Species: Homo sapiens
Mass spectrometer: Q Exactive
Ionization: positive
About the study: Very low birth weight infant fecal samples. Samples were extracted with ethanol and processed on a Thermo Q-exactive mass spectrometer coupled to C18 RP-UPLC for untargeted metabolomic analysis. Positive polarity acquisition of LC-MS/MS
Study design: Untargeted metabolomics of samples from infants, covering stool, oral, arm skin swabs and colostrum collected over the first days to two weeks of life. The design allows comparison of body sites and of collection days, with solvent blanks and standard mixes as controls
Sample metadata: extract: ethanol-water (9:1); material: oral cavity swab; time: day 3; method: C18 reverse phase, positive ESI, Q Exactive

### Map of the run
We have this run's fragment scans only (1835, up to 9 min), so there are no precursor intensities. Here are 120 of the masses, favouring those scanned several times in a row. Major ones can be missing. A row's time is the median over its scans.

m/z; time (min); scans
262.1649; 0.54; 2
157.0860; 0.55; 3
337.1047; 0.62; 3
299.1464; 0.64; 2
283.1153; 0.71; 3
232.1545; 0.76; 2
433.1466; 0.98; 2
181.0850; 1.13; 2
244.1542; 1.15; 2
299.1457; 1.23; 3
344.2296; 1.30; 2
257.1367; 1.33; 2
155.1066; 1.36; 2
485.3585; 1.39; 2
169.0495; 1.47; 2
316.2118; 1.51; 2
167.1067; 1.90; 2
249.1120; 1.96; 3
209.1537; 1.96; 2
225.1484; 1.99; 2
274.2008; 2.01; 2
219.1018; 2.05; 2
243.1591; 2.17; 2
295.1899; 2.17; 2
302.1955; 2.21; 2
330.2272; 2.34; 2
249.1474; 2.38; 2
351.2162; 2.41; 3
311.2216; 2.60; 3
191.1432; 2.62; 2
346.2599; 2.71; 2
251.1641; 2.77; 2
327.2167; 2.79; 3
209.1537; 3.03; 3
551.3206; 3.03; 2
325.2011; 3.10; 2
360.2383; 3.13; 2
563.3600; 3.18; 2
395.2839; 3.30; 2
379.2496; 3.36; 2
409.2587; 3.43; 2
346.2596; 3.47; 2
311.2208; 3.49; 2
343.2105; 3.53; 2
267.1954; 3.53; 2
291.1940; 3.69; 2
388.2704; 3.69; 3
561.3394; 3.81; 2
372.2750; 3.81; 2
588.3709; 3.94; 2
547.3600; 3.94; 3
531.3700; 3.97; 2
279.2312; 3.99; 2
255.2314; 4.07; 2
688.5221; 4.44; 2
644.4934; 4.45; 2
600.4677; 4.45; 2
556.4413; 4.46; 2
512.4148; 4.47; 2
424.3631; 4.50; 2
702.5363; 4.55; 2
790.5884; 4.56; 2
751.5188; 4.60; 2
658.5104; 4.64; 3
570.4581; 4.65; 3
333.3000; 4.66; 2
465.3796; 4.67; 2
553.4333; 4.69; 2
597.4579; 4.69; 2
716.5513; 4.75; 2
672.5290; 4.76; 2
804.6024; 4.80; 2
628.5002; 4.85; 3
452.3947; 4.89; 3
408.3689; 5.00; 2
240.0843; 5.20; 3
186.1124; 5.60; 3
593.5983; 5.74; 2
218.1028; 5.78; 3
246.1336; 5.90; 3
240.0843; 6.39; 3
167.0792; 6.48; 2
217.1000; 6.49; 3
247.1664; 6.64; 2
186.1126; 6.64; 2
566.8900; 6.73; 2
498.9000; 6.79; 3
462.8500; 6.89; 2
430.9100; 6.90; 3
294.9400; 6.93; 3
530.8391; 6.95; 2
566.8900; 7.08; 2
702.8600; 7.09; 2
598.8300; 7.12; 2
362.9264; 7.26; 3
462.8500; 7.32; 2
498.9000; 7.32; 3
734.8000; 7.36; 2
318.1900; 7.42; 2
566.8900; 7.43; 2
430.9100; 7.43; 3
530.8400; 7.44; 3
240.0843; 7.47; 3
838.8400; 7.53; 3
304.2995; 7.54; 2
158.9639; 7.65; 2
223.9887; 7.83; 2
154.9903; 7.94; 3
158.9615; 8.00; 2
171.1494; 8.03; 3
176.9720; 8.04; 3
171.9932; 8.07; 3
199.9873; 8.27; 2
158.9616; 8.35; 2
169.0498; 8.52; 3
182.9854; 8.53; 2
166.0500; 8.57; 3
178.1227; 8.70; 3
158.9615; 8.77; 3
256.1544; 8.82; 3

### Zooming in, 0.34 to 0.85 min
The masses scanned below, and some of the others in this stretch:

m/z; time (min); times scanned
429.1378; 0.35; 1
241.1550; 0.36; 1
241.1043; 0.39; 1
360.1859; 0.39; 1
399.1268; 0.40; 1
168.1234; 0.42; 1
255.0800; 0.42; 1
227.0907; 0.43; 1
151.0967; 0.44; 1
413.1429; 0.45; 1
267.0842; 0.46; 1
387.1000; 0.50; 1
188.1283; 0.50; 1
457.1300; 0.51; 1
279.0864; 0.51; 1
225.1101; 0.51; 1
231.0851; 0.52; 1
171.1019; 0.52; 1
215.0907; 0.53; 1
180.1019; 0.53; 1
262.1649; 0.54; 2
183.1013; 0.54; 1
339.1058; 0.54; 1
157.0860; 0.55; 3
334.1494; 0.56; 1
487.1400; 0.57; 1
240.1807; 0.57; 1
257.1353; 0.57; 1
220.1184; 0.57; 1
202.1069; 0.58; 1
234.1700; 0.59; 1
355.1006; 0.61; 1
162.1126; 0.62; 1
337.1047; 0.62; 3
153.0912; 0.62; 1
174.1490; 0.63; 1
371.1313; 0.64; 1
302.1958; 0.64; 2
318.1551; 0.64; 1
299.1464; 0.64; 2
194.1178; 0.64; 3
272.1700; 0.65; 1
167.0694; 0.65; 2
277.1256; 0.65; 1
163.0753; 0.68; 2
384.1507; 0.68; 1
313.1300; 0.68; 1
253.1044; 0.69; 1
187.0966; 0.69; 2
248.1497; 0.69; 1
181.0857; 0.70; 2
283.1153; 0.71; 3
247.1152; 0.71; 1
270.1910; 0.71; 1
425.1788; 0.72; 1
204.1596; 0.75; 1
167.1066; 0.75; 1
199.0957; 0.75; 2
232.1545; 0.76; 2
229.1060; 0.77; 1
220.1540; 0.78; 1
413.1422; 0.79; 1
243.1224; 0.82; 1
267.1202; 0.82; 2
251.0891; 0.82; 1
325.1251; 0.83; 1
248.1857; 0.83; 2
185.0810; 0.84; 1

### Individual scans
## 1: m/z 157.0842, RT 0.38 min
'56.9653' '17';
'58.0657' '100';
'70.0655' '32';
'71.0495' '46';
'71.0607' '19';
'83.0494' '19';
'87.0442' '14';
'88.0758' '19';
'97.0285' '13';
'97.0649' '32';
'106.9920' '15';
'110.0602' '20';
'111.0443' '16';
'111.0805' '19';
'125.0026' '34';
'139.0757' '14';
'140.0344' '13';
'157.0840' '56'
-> By mass alone: 88.0758 C4H10NO+, 87.0442 C4H7O2+.

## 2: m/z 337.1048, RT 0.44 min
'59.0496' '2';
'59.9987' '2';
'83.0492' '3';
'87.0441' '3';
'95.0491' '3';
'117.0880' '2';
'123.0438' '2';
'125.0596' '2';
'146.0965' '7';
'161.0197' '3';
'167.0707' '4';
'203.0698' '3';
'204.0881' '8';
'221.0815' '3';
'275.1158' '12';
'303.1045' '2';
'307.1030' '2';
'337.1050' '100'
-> Best ion formula, uncertain: C18H18NaO5+. A better scan would help confirm this.

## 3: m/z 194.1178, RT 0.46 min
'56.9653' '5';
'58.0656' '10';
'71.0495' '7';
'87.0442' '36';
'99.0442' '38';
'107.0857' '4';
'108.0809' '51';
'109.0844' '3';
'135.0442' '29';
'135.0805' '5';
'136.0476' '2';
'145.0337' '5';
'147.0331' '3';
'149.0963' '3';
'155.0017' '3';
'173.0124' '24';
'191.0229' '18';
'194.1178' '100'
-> Ion formula C11H16NO2+; adduct and structure open.
Assigned peaks:
- 194.1178 precursor
- 149.0963 C10H13O+ loss of CH3NO
- 135.0805 C9H11O+ loss of C2H5NO
- 135.0442 C8H7O2+ loss of C3H9N
- 108.0809 C7H10N+ loss of C4H6O2
- 107.0857 C8H11+ loss of C3H5NO2
- 99.0442 C5H7O2+ loss of C6H9N
- 87.0442 C4H7O2+
- 71.0495 C4H7O+
- 58.0656 C3H8N+

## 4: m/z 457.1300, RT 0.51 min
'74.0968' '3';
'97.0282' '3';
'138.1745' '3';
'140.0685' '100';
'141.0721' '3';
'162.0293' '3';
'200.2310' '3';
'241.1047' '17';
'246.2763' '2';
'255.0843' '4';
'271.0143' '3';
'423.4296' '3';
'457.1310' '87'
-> Ion formula C18H26NaO12+; adduct and structure open. Another ion of the same compound would help confirm this.

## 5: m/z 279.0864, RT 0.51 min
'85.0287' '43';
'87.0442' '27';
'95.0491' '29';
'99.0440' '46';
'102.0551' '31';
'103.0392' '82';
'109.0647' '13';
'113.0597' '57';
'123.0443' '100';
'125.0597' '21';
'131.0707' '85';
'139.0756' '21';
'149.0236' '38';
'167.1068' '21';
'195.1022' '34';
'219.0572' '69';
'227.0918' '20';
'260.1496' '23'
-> By mass alone: 103.0392 C4H7O3+, 102.0551 C4H8NO2+, 87.0442 C4H7O2+, 85.0287 C4H5O2+.

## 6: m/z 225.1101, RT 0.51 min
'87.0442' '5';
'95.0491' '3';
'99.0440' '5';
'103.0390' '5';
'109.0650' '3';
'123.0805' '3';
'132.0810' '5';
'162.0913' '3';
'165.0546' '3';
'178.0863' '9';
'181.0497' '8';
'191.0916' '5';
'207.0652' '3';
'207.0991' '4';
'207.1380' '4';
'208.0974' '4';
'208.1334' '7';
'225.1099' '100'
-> Likely formula C10H18O4 ([M+Na]+, ion C10H18NaO4+).

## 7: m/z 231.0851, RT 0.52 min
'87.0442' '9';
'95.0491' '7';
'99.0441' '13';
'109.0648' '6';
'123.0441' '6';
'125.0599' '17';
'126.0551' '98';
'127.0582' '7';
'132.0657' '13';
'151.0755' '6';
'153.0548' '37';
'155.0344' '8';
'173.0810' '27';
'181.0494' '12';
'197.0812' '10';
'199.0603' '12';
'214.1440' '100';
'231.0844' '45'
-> Ion formula C8H16NaO6+; adduct and structure open. A better scan would help confirm this. Much of the strong signal is not assigned to this ion.

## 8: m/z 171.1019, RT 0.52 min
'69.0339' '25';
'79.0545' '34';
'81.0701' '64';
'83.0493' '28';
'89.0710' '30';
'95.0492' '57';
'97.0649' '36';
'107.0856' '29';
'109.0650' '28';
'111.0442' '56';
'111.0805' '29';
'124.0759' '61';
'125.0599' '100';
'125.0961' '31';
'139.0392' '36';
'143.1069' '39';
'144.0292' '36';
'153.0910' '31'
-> Likely formula C9H14O3 ([M+H]+, ion C9H15O3+).
Assigned peaks:
- 153.0910 C9H13O2+ loss of H2O
- 143.1069 C8H15O2+ loss of CO
- 125.0961 C8H13O+ loss of CH2O2
- 125.0599 C7H9O2+ loss of C2H6O
- 111.0805 C7H11O+ loss of C2H4O2
- 111.0442 C6H7O2+ loss of C3H8O
- 109.0650 C7H9O+ loss of C2H6O2
- 107.0856 C8H11+ loss of CH2O2 + H2O
- 97.0649 C6H9O+ loss of C3H6O2
- 95.0492 C6H7O+ loss of C3H8O2
- 83.0493 C5H7O+ loss of C4H8O2
- 81.0701 C6H9+ loss of C3H6O3
- 79.0545 C6H7+ loss of C3H8O3
- 69.0339 C4H5O+

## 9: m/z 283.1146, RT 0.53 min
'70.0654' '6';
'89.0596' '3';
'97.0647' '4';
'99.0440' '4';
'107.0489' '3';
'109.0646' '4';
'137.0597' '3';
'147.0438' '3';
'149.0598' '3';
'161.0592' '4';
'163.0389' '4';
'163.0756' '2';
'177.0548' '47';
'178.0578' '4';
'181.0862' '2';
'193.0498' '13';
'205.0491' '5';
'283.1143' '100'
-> By mass alone: 89.0596 C4H9O2+, 70.0654 C4H8N+.

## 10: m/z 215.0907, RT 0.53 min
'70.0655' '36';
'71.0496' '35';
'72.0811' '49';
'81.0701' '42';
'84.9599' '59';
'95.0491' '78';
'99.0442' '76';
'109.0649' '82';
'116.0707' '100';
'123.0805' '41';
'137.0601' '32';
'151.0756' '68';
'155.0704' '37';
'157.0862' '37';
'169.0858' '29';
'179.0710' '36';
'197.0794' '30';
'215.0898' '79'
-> Losses from the precursor: H2O to 197.0794, 2 H2O to 179.0710, C2H4O2 to 155.0704, CH2O2 + H2O to 151.0756. By mass alone: 81.0701 C6H9+, 72.0811 C4H10N+, 70.0655 C4H8N+. Commonly read as 70.0655 (proline immonium), though other structures fit. Ranked ion formulas (unconfirmed): C4H16N4O4P+ 0.33.

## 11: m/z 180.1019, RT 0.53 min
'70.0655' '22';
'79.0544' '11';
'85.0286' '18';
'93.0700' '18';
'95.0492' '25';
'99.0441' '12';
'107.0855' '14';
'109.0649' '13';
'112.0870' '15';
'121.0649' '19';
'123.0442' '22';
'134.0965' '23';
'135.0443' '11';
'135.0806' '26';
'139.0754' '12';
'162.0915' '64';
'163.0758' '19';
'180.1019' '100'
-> Ion formula C10H14NO2+; adduct and structure open.
Assigned peaks:
- 180.1019 precursor
- 163.0758 C10H11O2+ loss of NH3
- 162.0915 C10H12NO+ loss of H2O
- 139.0754 C8H11O2+ loss of C2H3N
- 135.0806 C9H11O+ loss of CH3NO
- 135.0443 C8H7O2+ loss of C2H7N
- 134.0965 C9H12N+ loss of CH2O2
- 123.0442 C7H7O2+ loss of C3H7N
- 121.0649 C8H9O+ loss of C2H5NO
- 109.0649 C7H9O+ loss of C3H5NO
- 107.0855 C8H11+ loss of C2H3NO2
- 99.0441 C5H7O2+ loss of C5H7N
- 95.0492 C6H7O+ loss of C4H7NO
- 93.0700 C7H9+ loss of C3H5NO2
- 85.0286 C4H5O2+ loss of C6H9N
- 79.0544 C6H7+
- 70.0655 C4H8N+

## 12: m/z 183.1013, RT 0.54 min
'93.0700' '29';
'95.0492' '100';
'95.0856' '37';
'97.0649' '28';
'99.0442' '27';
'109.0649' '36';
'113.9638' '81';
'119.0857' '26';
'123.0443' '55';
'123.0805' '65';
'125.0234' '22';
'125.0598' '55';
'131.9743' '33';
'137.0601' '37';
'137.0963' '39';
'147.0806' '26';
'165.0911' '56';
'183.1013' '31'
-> Losses from the precursor: H2O to 165.0911, CH2O2 to 137.0963, C2H6O to 137.0601, CH2O2 + H2O to 119.0857. By mass alone: 119.0857 C9H11+, 95.0856 C7H11+, 93.0700 C7H9+.

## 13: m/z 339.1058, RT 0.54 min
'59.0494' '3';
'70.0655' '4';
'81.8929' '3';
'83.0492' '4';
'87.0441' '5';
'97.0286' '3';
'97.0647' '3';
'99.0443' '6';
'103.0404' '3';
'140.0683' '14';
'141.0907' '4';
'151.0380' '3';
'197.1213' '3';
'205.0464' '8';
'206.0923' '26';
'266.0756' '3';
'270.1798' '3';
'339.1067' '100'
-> By mass alone: 87.0441 C4H7O2+, 70.0655 C4H8N+, 59.0494 C3H7O+.

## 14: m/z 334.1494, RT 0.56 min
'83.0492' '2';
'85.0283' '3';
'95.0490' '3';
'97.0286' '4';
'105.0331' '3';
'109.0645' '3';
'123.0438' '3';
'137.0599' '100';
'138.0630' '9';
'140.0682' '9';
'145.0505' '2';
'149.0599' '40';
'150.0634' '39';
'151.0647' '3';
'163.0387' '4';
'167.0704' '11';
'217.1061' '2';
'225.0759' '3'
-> [M+NH4]+ of C14H20O8; probably 2-Hydroxy-4-(2-hydroxyethyl)phenyl-beta-D-glucopyranoside, OCCc1ccc(OC2OC(CO)C(O)C(O)C2O)c(O)c1 or a near isomer.
Assigned peaks:
- 167.0704 C9H11O3+
- 149.0599 C9H9O2+
- 137.0599 C8H9O2+

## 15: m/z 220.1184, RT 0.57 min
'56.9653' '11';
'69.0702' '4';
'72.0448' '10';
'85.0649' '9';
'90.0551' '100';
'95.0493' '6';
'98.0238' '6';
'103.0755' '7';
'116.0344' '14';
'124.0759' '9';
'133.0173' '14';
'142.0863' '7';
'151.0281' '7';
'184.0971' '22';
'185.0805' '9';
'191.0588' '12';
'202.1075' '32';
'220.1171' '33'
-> Ion formula C9H18NO5+; adduct and structure open.
Assigned peaks:
- 220.1171 precursor
- 202.1075 C9H16NO4+ loss of H2O
- 185.0805 C9H13O4+ loss of H2O + NH3
- 184.0971 C9H14NO3+ loss of 2 H2O
- 142.0863 C7H12NO2+ loss of C2H6O3
- 124.0759 C7H10NO+
- 116.0344 C4H6NO3+
- 103.0755 C5H11O2+
- 98.0238 C4H4NO2+
- 95.0493 C6H7O+
- 90.0551 C3H8NO2+
- 85.0649 C5H9O+
- 72.0448 C3H6NO+
- 69.0702 C5H9+

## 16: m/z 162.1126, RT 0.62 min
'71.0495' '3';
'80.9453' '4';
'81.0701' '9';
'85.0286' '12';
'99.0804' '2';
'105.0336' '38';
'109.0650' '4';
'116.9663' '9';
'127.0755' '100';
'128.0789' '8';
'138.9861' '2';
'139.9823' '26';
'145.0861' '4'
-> Likely formula C7H12O3 ([M+NH4]+, ion C7H16NO3+).
Assigned peaks:
- 145.0861 C7H13O3+ loss of NH3
- 127.0755 C7H11O2+ loss of H2O + NH3
- 85.0286 C4H5O2+
- 81.0701 C6H9+

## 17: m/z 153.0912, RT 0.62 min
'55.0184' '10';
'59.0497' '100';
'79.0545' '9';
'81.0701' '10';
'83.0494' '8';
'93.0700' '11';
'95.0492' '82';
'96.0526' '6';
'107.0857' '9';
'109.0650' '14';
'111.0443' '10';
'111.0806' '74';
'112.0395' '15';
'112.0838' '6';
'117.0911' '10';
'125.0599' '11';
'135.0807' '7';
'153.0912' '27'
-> Ion formula C9H13O2+; adduct and structure open.
Assigned peaks:
- 153.0912 precursor
- 135.0807 C9H11O+ loss of H2O
- 125.0599 C7H9O2+ loss of C2H4
- 111.0806 C7H11O+ loss of C2H2O
- 111.0443 C6H7O2+ loss of C3H6
- 109.0650 C7H9O+ loss of C2H4O
- 107.0857 C8H11+ loss of CH2O2
- 95.0492 C6H7O+ loss of C3H6O
- 93.0700 C7H9+ loss of C2H4O2
- 83.0494 C5H7O+ loss of C4H6O
- 81.0701 C6H9+ loss of C3H4O2
- 79.0545 C6H7+ loss of C3H6O2
- 59.0497 C3H7O+ loss of C6H6O
- 55.0184 C3H3O+ loss of C6H10O

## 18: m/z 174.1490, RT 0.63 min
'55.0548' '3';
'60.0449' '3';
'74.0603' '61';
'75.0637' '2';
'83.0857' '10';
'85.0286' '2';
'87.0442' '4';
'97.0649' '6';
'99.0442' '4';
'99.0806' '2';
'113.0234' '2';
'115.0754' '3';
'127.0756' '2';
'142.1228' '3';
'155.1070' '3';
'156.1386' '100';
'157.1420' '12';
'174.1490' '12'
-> Likely formula C9H19NO2 ([M+H]+, ion C9H20NO2+).
Assigned peaks:
- 174.1490 precursor
- 156.1386 C9H18NO+ loss of H2O
- 97.0649 C6H9O+
- 83.0857 C6H11+ loss of C3H9NO2
- 74.0603 C3H8NO+

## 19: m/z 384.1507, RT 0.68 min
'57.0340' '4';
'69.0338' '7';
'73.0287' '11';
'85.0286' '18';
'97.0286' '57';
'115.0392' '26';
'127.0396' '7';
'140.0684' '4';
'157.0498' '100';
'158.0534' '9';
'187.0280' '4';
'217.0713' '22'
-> Likely formula C14H22O11 ([M+NH4]+, ion C14H26NO11+).
Assigned peaks:
- 217.0713 C9H13O6+
- 157.0498 C7H9O4+
- 127.0396 C6H7O3+
- 115.0392 C5H7O3+
- 97.0286 C5H5O2+
- 85.0286 C4H5O2+
- 73.0287 C3H5O2+
- 69.0338 C4H5O+

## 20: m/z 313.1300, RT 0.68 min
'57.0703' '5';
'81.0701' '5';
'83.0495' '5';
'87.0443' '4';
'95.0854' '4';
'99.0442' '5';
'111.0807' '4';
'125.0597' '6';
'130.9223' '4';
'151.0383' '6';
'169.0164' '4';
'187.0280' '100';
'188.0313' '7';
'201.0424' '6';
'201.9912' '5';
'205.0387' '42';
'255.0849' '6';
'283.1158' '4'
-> Best ion formula, uncertain: C14H18N4NaO3+. Another ion of the same compound would help confirm this.
Assigned peaks:
- 283.1158 C13H16N4NaO2+ loss of CH2O
- 255.0849 C11H12N4NaO2+ loss of C3H6O
- 151.0383 C8H7O3+
- 125.0597 C7H9O2+
- 99.0442 C5H7O2+
- 87.0443 C4H7O2+
- 83.0495 C5H7O+
- 81.0701 C6H9+
- 57.0703 C4H9+

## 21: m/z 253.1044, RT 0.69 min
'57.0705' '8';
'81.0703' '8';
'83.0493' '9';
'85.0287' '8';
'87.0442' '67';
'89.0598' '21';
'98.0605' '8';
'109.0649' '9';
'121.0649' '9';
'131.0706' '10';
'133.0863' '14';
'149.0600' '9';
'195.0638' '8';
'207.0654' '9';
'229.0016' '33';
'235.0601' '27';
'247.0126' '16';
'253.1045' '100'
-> Best ion formula, uncertain: C11H18NaO5+. Another ion of the same compound would help confirm this.
Assigned peaks:
- 253.1045 precursor
- 149.0600 C9H9O2+
- 133.0863 C6H13O3+
- 131.0706 C6H11O3+
- 121.0649 C8H9O+
- 109.0649 C7H9O+
- 89.0598 C4H9O2+
- 87.0442 C4H7O2+
- 85.0287 C4H5O2+
- 83.0493 C5H7O+
- 81.0703 C6H9+
- 57.0705 C4H9+

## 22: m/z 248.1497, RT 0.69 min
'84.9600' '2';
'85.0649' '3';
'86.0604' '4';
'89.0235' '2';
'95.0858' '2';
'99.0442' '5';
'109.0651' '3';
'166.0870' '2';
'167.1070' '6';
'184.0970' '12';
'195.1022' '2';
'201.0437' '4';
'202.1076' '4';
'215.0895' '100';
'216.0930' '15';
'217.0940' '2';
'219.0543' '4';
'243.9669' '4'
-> Likely formula C11H18O5 ([M+NH4]+, ion C11H22NO5+). Much of the strong signal is not assigned to this ion.

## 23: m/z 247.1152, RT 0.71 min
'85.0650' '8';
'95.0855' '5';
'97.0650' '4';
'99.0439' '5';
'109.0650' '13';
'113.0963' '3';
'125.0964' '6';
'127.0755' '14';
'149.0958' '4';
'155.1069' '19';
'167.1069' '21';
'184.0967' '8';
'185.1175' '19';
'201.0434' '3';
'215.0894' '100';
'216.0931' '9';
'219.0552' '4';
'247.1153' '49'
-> Best ion formula, uncertain: C9H20NaO6+. A better scan would help confirm this.
Assigned peaks:
- 247.1153 precursor
- 215.0894 C8H16NaO5+ loss of CH4O
- 155.1069 C9H15O2+
- 127.0755 C7H11O2+
- 125.0964 C8H13O+
- 109.0650 C7H9O+
- 99.0439 C5H7O2+
- 95.0855 C7H11+
- 85.0650 C5H9O+

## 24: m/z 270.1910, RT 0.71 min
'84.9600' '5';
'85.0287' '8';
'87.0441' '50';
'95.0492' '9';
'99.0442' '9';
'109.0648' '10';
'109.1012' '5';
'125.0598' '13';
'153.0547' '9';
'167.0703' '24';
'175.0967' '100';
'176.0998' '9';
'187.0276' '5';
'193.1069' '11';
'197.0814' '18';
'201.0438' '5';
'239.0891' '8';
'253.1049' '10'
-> Best ion formula, uncertain: C11H28NO6+.
Assigned peaks:
- 193.1069 C8H17O5+
- 175.0967 C8H15O4+
- 125.0598 C7H9O2+
- 109.1012 C8H13+
- 109.0648 C7H9O+
- 99.0442 C5H7O2+
- 95.0492 C6H7O+
- 87.0441 C4H7O2+
- 85.0287 C4H5O2+

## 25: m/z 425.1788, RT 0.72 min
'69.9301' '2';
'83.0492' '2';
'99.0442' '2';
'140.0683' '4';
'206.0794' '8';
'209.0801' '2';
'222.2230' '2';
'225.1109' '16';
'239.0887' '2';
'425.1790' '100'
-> Likely formula C19H30O9 ([M+Na]+, ion C19H30NaO9+). Another ion of the same compound would help confirm this.
Assigned peaks:
- 425.1790 precursor
- 239.0887 C10H16NaO5+
- 99.0442 C5H7O2+
- 83.0492 C5H7O+

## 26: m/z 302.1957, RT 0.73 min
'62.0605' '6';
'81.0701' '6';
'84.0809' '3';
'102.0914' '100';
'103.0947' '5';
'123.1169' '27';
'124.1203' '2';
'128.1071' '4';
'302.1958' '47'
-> [M+H]+ of C15H27NO5; best candidate, uncertain: CC1(C)CC(OC(=O)CCC(=O)O)CC(C)(C)N1CCO.
Assigned peaks:
- 302.1958 precursor
- 123.1169 C9H15+
- 102.0914 C5H12NO+
- 81.0701 C6H9+
- 62.0605 C2H8NO+
Structure candidates for C15H27NO5 [M+H]+, most likely first:
- CC1(C)CC(OC(=O)CCC(=O)O)CC(C)(C)N1CCO (0.66)
- CC1(C)CC(O)CC(C)(C)N1CCOC(=O)CCC(=O)O (0.05)
- CCON1C(C)(C)CC(OC(=O)CCC(=O)O)CC1(C)C (0.04)
- CC(O)N1C(C)(C)CC(OC(=O)CCC(=O)O)CC1(C)C (0.03)
- none of these (0.22)

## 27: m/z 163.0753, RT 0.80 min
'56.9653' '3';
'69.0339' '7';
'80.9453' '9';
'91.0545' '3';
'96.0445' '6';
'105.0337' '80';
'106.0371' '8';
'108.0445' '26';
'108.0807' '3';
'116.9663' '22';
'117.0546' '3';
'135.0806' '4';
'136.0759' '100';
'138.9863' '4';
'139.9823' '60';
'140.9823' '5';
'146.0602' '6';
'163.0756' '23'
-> Ion formula C10H11O2+; adduct and structure open. May be an in-source fragment. Much of the strong signal is not assigned to this ion.

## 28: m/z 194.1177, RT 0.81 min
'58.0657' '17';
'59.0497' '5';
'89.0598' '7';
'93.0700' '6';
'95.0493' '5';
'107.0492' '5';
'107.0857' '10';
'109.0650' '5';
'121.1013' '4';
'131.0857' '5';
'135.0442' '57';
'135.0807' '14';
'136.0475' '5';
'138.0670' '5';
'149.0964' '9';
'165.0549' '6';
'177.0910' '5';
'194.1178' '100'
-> Likely formula C11H15NO2 ([M+H]+, ion C11H16NO2+).
Assigned peaks:
- 194.1178 precursor
- 177.0910 C11H13O2+ loss of NH3
- 149.0964 C10H13O+ loss of CH3NO
- 135.0807 C9H11O+ loss of C2H5NO
- 135.0442 C8H7O2+ loss of C3H9N
- 131.0857 C10H11+ loss of CH5NO2
- 121.1013 C9H13+ loss of C2H3NO2
- 109.0650 C7H9O+ loss of C4H7NO
- 107.0857 C8H11+ loss of C3H5NO2
- 107.0492 C7H7O+ loss of C4H9NO
- 95.0493 C6H7O+ loss of C5H9NO
- 93.0700 C7H9+
- 59.0497 C3H7O+
- 58.0657 C3H8N+

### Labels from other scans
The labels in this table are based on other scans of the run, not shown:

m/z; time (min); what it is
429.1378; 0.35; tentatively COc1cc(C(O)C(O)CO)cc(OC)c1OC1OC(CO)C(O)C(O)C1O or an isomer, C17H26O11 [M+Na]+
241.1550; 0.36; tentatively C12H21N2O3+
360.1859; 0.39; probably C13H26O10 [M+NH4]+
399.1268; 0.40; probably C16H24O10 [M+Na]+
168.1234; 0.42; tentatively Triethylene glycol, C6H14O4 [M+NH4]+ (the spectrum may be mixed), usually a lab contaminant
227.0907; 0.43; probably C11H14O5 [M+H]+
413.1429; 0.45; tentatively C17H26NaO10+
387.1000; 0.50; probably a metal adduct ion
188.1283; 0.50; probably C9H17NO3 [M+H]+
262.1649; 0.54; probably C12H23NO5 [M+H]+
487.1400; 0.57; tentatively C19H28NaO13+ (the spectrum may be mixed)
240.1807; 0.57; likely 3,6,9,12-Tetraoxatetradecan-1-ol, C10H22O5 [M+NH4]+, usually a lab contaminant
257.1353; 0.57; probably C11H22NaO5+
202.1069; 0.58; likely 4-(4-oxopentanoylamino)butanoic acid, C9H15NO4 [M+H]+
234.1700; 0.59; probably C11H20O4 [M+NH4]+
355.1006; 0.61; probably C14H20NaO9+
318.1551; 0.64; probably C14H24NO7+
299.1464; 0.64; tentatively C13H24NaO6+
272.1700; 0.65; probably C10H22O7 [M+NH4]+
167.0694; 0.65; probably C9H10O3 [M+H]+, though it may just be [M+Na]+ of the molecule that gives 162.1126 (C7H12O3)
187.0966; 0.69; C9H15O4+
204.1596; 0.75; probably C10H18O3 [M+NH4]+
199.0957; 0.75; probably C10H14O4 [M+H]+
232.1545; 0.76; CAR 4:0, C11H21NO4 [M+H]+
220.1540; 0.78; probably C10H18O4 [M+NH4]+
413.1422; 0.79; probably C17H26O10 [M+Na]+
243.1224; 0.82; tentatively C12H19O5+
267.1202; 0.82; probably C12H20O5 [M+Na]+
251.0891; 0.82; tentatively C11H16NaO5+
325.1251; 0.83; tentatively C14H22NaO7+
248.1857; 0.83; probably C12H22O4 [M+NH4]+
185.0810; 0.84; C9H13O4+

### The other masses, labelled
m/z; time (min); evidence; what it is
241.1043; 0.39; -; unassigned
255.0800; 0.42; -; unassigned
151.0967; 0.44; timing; probably [M+H]+ of the molecule that gives 168.1234 (tentatively Triethylene glycol), usually a lab contaminant
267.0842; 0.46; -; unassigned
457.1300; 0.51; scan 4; probably C18H26NaO12+
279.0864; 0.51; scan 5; unassigned
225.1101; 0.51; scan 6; probably C10H18O4 [M+Na]+
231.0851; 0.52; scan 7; probably C8H16NaO6+ (the spectrum may be mixed)
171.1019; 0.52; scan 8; probably C9H14O3 [M+H]+
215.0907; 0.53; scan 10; unassigned
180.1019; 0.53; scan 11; C10H14NO2+
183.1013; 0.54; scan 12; unassigned
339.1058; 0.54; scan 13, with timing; probably [M+Na]+ of the molecule that gives 334.1494 (C14H20O8)
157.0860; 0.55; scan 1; unassigned
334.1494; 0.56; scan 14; likely 2-Hydroxy-4-(2-hydroxyethyl)phenyl-beta-D-glucopyranoside or an isomer, C14H20O8 [M+NH4]+
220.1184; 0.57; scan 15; C9H18NO5+
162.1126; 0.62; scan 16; probably C7H12O3 [M+NH4]+
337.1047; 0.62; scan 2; tentatively C18H18NaO5+
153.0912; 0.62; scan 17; C9H13O2+
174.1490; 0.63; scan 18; probably C9H19NO2 [M+H]+
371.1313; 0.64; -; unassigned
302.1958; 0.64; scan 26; tentatively CC1(C)CC(OC(=O)CCC(=O)O)CC(C)(C)N1CCO, C15H27NO5 [M+H]+, usually a lab contaminant
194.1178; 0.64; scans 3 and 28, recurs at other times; probably C11H15NO2 [M+H]+ (perhaps background, or a peak's tail)
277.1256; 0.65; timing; probably [M+Na]+ of the molecule that gives 272.1700 (C10H22O7)
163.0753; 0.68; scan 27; probably C10H11O2+ (the spectrum may be mixed)
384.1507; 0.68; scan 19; probably C14H22O11 [M+NH4]+
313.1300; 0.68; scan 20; tentatively C14H18N4NaO3+
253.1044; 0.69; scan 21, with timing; probably [M+Na]+ of the molecule that gives 248.1497 (C11H18O5)
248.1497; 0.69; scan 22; probably C11H18O5 [M+NH4]+ (the spectrum may be mixed)
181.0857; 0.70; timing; probably [M+H-H2O]+ of the molecule that gives 199.0957 (C10H14O4)
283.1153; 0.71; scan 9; unassigned
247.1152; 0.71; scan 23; tentatively C9H20NaO6+
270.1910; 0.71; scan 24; tentatively C11H28NO6+
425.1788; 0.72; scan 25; probably C19H30O9 [M+Na]+
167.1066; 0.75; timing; probably [M+H-2H2O]+ of the molecule that gives 220.1540 (C10H18O4)
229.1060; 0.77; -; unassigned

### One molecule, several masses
- At 0.42 min, 2 masses probably come from one molecule, tentatively Triethylene glycol (C6H14O4), usually a lab contaminant: 168.1234 [M+NH4]+ and 151.0967 [M+H]+.
- At 0.56 min, 2 masses probably come from one molecule, likely 2-Hydroxy-4-(2-hydroxyethyl)phenyl-beta-D-glucopyranoside or an isomer (C14H20O8): 334.1494 [M+NH4]+ and 339.1058 [M+Na]+.
- At 0.65 min, 2 masses probably come from one molecule, C10H22O7: 272.1700 [M+NH4]+ and 277.1256 [M+Na]+.
- At 0.69 min, 2 masses probably come from one molecule, C11H18O5: 248.1497 [M+NH4]+ and 253.1044 [M+Na]+.
- At 0.75 min, 2 masses probably come from one molecule, C10H14O4: 199.0957 [M+H]+ and 181.0857 [M+H-H2O]+.
- At 0.78 min, 2 masses probably come from one molecule, C10H18O4: 220.1540 [M+NH4]+ and 167.1066 [M+H-2H2O]+.